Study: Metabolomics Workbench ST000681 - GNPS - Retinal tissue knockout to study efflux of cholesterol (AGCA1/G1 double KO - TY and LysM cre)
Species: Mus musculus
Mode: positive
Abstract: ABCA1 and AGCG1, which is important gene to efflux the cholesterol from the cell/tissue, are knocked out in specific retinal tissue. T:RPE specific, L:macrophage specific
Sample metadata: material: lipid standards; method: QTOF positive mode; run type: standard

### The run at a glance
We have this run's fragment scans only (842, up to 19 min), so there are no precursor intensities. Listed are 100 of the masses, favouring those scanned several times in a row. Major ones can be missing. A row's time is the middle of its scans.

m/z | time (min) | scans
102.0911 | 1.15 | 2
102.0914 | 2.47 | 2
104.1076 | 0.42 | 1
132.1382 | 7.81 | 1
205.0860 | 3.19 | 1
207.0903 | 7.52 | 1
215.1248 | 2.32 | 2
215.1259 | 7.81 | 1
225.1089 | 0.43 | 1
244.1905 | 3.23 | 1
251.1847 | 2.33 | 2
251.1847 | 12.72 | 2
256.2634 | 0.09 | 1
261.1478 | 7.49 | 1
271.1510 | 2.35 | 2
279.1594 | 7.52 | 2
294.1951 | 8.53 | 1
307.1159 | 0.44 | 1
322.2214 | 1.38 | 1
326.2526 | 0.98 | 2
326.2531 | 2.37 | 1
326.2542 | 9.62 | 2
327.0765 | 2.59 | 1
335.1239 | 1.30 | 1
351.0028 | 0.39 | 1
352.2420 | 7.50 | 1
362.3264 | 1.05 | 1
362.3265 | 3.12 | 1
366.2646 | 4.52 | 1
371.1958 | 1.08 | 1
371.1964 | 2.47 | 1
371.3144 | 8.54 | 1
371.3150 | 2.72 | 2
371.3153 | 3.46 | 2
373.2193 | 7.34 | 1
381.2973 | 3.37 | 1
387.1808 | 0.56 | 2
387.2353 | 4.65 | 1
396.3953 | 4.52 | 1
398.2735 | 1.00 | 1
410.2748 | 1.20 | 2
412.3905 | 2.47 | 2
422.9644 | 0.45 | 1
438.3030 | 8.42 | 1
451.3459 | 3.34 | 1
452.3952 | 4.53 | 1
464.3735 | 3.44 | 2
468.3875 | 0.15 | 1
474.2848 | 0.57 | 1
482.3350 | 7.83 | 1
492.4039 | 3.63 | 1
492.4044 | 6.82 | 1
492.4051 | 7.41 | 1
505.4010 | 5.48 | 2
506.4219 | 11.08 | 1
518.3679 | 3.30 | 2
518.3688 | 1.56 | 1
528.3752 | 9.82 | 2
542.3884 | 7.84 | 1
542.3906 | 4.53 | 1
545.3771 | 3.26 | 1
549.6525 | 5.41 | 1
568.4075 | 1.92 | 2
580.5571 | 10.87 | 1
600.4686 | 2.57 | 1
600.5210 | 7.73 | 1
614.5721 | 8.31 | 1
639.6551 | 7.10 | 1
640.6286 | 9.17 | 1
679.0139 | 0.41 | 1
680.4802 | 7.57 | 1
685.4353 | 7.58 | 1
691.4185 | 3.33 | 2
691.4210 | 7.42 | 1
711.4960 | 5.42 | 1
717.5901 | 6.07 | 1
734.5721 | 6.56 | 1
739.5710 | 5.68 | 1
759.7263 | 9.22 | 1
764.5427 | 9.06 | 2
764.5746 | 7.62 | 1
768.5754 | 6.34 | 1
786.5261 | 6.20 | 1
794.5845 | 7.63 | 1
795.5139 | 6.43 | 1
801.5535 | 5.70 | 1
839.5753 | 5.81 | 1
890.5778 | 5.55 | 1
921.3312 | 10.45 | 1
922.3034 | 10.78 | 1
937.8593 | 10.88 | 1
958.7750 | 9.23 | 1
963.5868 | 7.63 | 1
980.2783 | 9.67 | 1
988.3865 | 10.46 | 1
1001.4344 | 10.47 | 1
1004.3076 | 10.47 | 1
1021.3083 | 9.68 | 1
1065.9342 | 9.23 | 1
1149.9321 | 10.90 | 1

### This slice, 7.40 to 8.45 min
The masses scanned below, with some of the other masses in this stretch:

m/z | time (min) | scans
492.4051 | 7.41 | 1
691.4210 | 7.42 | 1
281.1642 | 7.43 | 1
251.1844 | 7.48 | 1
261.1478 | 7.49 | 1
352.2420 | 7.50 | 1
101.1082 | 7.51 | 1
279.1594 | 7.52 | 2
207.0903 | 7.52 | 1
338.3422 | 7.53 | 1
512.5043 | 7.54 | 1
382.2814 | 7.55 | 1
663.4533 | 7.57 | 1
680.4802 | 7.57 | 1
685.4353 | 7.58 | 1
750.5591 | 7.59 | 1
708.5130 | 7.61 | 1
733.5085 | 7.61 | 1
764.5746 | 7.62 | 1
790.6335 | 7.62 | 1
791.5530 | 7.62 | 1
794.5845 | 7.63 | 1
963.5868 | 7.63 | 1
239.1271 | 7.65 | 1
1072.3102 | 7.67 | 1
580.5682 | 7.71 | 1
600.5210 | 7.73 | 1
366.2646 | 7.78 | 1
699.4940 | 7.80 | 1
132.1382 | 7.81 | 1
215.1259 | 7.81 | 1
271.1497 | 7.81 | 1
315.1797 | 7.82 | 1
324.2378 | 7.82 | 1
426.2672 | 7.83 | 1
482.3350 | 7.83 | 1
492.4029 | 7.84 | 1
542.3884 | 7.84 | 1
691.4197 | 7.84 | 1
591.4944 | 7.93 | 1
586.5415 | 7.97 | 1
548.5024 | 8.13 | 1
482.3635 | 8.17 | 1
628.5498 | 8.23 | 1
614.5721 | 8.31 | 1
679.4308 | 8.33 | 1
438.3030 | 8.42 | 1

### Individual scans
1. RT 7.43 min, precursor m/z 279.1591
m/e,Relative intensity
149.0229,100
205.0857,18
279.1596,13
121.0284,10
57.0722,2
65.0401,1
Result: C16H23O4+; most likely C16H22O4 as [M+H]+. No structure assigned. Likely class: Benzene and substituted derivatives.
Peak formulas, by exact mass:
  121.0284 C7H5O2+
  149.0229 C8H5O3+
  205.0857 C12H13O3+ (C4H10O lost)
  279.1596 C16H23O4+ precursor

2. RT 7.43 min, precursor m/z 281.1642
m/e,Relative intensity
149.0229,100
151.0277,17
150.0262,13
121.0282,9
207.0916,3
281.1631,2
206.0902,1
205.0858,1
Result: Ion formula probably C16H23O4+. The selected precursor is its M+2 isotope peak.

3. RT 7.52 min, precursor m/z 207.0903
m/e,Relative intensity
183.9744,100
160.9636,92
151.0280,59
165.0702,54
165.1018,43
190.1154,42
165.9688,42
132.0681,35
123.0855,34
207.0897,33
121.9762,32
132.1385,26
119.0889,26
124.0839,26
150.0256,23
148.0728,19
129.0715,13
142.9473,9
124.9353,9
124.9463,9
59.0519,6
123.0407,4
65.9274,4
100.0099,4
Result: Precursor loses C4H8 to 151.0280. No formula scored well. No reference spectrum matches.

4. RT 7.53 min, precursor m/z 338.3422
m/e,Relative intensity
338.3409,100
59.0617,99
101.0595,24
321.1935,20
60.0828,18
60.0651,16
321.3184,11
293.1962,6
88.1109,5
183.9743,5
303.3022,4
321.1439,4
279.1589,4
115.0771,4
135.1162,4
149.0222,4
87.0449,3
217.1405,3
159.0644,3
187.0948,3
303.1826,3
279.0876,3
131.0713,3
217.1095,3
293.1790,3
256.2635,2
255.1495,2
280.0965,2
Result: Ion formula probably C22H44NO+. Possibly formed in the source.

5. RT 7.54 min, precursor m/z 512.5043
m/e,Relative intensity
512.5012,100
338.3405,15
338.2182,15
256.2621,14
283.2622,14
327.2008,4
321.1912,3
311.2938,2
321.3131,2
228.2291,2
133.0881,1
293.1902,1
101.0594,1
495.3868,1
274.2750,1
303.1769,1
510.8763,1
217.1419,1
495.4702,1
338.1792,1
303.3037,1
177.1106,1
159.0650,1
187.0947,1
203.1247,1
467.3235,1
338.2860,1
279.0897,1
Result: Ion formula probably C32H66NO3+.
Peak formulas, by exact mass:
  101.0594 C5H9O2+
  256.2621 C16H34NO+
  274.2750 C16H36NO2+
  283.2622 C18H35O2+
  311.2938 C20H39O2+
  338.3405 C22H44NO+
  512.5012 C32H66NO3+ precursor

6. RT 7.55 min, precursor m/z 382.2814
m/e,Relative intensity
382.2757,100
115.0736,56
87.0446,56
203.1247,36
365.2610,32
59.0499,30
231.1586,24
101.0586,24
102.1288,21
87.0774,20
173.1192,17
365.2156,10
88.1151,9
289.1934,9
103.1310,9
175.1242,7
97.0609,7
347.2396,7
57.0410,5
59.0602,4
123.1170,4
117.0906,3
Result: By mass alone: 123.1170 C9H15+, 87.0446 C4H7O2+, 59.0602 C2H7N2+, 59.0499 C3H7O+. No formula scored well. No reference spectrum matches.

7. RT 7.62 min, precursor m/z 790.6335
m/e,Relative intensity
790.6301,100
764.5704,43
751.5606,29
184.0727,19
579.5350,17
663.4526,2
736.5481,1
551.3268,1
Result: Composition C44H89NO8P+; not identified further.

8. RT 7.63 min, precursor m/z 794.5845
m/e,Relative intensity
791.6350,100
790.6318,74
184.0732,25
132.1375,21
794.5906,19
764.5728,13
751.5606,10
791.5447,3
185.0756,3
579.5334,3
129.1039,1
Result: Precursor loses CH2O to 764.5728. By mass alone: 132.1375 C7H18NO+. No formula scored well. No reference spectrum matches.

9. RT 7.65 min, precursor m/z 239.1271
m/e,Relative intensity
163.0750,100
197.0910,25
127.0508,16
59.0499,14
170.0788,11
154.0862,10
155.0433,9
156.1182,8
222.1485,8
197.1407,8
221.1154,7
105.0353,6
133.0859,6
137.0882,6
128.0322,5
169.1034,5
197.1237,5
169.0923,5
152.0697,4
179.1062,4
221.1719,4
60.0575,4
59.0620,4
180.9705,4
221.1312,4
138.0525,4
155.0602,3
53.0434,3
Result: Ranked ion formulas (unconfirmed): C13H19O4+, score 0.53. The first would be C13H18O4 as [M+H]+. Under C13H19O4+: assigned ions: 179.1062 C11H15O2+, 163.0750 C10H11O2+, 133.0859 C6H13O3+, 59.0499 C3H7O+. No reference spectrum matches.

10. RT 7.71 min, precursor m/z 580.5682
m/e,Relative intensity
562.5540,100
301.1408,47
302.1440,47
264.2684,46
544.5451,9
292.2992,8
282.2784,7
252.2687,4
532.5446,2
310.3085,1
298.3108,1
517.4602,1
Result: Lipid: Cer 18:1;O2/19:0 (C37H73NO3, [M+H]+).
Peak formulas, by exact mass:
  252.2687 C17H34N+
  264.2684 C18H34N+
  282.2784 C18H36NO+
  292.2992 C20H38N+
  544.5451 C37H70NO+ (2 H2O lost)
  562.5540 C37H72NO2+ (H2O lost)

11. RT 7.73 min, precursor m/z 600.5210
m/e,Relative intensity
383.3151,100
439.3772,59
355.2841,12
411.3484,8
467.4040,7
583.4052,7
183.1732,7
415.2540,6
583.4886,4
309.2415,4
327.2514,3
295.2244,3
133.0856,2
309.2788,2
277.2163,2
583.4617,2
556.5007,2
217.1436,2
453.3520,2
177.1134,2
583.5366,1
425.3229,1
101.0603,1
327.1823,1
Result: Level 3: TG 32:0 | C35H66O6 | [M+NH4]+. Only the total of carbons and double bonds is known.
Peak formulas, by exact mass:
  183.1732 C12H23O+
  309.2415 C19H33O3+
  355.2841 C21H39O4+
  383.3151 C23H43O4+
  411.3484 C25H47O4+
  439.3772 C27H51O4+

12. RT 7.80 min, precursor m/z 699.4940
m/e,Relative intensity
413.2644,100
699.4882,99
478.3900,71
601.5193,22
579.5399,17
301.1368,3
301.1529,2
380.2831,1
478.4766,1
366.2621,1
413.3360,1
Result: Probably PA 34:0, C37H73O8P, as [M+Na]+. Another ion of the same compound would help confirm this.
Peak formulas, by exact mass:
  413.2644 C19H42O7P+
  601.5193 C37H70NaO4+ (H3PO4 lost)
  699.4882 C37H73NaO8P+ precursor

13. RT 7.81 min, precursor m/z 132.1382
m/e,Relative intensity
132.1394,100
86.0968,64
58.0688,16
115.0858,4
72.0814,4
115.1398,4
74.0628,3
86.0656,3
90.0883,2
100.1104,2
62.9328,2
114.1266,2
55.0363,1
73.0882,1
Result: C7H18NO+; most likely C7H17NO as [M+H]+. No structure assigned. Likely class: Organonitrogen compounds.
Peak formulas, by exact mass:
  72.0814 C4H10N+ (C3H8O lost)
  86.0968 C5H12N+ (C2H6O lost)
  132.1394 C7H18NO+ precursor

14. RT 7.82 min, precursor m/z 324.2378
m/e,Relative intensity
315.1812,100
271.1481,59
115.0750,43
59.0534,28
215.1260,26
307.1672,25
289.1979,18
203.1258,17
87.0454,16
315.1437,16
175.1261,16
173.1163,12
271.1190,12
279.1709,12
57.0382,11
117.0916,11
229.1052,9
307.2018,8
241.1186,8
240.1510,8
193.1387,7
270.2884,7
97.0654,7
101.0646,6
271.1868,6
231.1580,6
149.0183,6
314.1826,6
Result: Ion formula probably C15H34NO6+. This scan alone may not settle the call. Some main peaks are unassigned, so the spectrum may be mixed.

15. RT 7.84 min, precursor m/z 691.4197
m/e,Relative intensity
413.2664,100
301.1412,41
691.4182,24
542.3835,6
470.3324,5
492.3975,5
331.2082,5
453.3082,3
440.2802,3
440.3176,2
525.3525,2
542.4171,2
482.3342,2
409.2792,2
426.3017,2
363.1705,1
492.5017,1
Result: Composition C40H60NaO8+; not identified further.
Peak formulas, by exact mass:
  301.1412 C16H22NaO4+
  331.2082 C15H32NaO6+
  691.4182 C40H60NaO8+ precursor

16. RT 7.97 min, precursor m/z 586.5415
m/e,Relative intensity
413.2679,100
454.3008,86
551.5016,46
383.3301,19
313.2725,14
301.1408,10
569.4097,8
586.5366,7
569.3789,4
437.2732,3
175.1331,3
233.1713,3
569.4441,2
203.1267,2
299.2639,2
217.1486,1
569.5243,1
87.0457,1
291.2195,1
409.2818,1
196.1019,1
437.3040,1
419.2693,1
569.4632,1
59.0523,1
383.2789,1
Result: Ion formula probably C35H72NO5+. Some main peaks are unassigned, so the spectrum may be mixed.

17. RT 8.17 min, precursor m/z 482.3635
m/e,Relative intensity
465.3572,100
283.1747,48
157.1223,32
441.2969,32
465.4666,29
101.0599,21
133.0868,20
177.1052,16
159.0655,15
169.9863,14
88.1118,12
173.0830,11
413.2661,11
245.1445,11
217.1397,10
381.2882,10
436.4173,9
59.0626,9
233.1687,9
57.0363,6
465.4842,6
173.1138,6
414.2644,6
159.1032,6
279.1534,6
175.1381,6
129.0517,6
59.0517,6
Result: By mass alone: 157.1223 C9H17O2+, 101.0599 C5H9O2+, 88.1118 C5H14N+. No formula scored well. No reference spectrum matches.

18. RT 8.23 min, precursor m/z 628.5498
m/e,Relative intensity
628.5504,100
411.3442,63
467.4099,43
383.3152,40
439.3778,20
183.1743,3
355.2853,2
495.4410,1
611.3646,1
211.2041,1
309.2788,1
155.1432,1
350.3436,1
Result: Lipid: TG 34:0 (C37H70O6, [M+NH4]+).
Peak formulas, by exact mass:
  183.1743 C12H23O+
  383.3152 C23H43O4+
  411.3442 C25H47O4+
  439.3778 C27H51O4+
  467.4099 C29H55O4+
  628.5504 C37H74NO6+ precursor

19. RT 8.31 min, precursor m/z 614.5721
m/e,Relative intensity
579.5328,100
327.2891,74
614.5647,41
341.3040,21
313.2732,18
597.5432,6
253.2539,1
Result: Lipid: DG 17:0_17:0 (C37H72O5, [M+NH4]+).
Peak formulas, by exact mass:
  313.2732 C19H37O3+
  327.2891 C20H39O3+
  341.3040 C21H41O3+
  579.5328 C37H71O4+ (H2O + NH3 lost)
  597.5432 C37H73O5+ (NH3 lost)
  614.5647 C37H76NO5+ precursor

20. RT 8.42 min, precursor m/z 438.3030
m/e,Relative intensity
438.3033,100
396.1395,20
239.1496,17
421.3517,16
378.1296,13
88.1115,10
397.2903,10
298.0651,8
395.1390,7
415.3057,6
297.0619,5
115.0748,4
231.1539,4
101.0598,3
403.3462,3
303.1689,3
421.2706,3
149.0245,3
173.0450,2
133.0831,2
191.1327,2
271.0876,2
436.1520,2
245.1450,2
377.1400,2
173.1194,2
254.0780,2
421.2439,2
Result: By mass alone: 101.0598 C5H9O2+, 88.1115 C5H14N+. No formula scored well. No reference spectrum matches.

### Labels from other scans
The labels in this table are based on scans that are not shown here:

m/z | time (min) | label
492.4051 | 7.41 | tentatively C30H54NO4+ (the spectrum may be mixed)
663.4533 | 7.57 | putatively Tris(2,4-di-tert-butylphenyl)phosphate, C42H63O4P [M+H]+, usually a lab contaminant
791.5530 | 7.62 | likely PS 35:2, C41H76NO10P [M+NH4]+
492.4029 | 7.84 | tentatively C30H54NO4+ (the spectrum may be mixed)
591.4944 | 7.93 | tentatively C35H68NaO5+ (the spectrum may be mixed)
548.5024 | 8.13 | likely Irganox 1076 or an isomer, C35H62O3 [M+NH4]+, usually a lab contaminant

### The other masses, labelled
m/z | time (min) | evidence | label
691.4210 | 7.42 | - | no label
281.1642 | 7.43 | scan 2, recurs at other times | perhaps an isotope peak of C16H23O4+ (perhaps background, or a peak's tail)
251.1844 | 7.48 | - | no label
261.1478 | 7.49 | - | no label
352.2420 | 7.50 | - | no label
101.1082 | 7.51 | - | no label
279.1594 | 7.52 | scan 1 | probably C16H22O4 [M+H]+
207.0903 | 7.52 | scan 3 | no label
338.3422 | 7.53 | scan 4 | tentatively C22H44NO+
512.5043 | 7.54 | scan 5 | tentatively C32H66NO3+
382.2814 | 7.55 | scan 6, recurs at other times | no label (perhaps background, or a peak's tail)
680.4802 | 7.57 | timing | probably [M+NH4]+ of the molecule that gives 663.4533 (putatively Tris(2,4-di-tert-butylphenyl)phosphate), usually a lab contaminant
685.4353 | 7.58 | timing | probably [M+Na]+ of the molecule that gives 663.4533 (putatively Tris(2,4-di-tert-butylphenyl)phosphate), usually a lab contaminant
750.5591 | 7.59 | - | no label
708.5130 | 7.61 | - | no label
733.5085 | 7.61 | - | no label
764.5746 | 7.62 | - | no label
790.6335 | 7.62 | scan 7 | probably C44H89NO8P+
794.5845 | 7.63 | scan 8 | no label
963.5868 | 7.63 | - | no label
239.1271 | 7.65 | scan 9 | no label
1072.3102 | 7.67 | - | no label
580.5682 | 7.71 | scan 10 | Cer 18:1;O2/19:0, C37H73NO3 [M+H]+
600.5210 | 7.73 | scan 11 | TG 32:0, C35H66O6 [M+NH4]+
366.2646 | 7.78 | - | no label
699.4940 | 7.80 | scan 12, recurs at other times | likely PA 34:0, C37H73O8P [M+Na]+ (perhaps background, or a peak's tail)
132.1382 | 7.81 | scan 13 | probably C7H17NO [M+H]+
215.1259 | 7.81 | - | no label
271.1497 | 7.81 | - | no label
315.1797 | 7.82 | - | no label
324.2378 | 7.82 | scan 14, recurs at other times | tentatively C15H34NO6+ (the spectrum may be mixed) (perhaps background, or a peak's tail)
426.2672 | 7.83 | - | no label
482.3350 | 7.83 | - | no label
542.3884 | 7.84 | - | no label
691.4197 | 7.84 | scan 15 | C40H60NaO8+
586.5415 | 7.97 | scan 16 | tentatively C35H72NO5+ (the spectrum may be mixed)
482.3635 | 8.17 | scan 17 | no label
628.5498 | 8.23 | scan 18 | TG 34:0, C37H70O6 [M+NH4]+
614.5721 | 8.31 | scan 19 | DG 17:0_17:0, C37H72O5 [M+NH4]+
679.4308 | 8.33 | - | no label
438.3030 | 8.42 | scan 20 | no label

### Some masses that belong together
- At 7.57 min, 3 masses probably come from one molecule, putatively Tris(2,4-di-tert-butylphenyl)phosphate (C42H63O4P), usually a lab contaminant: 663.4533 [M+H]+, 685.4353 [M+Na]+ and 680.4802 [M+NH4]+.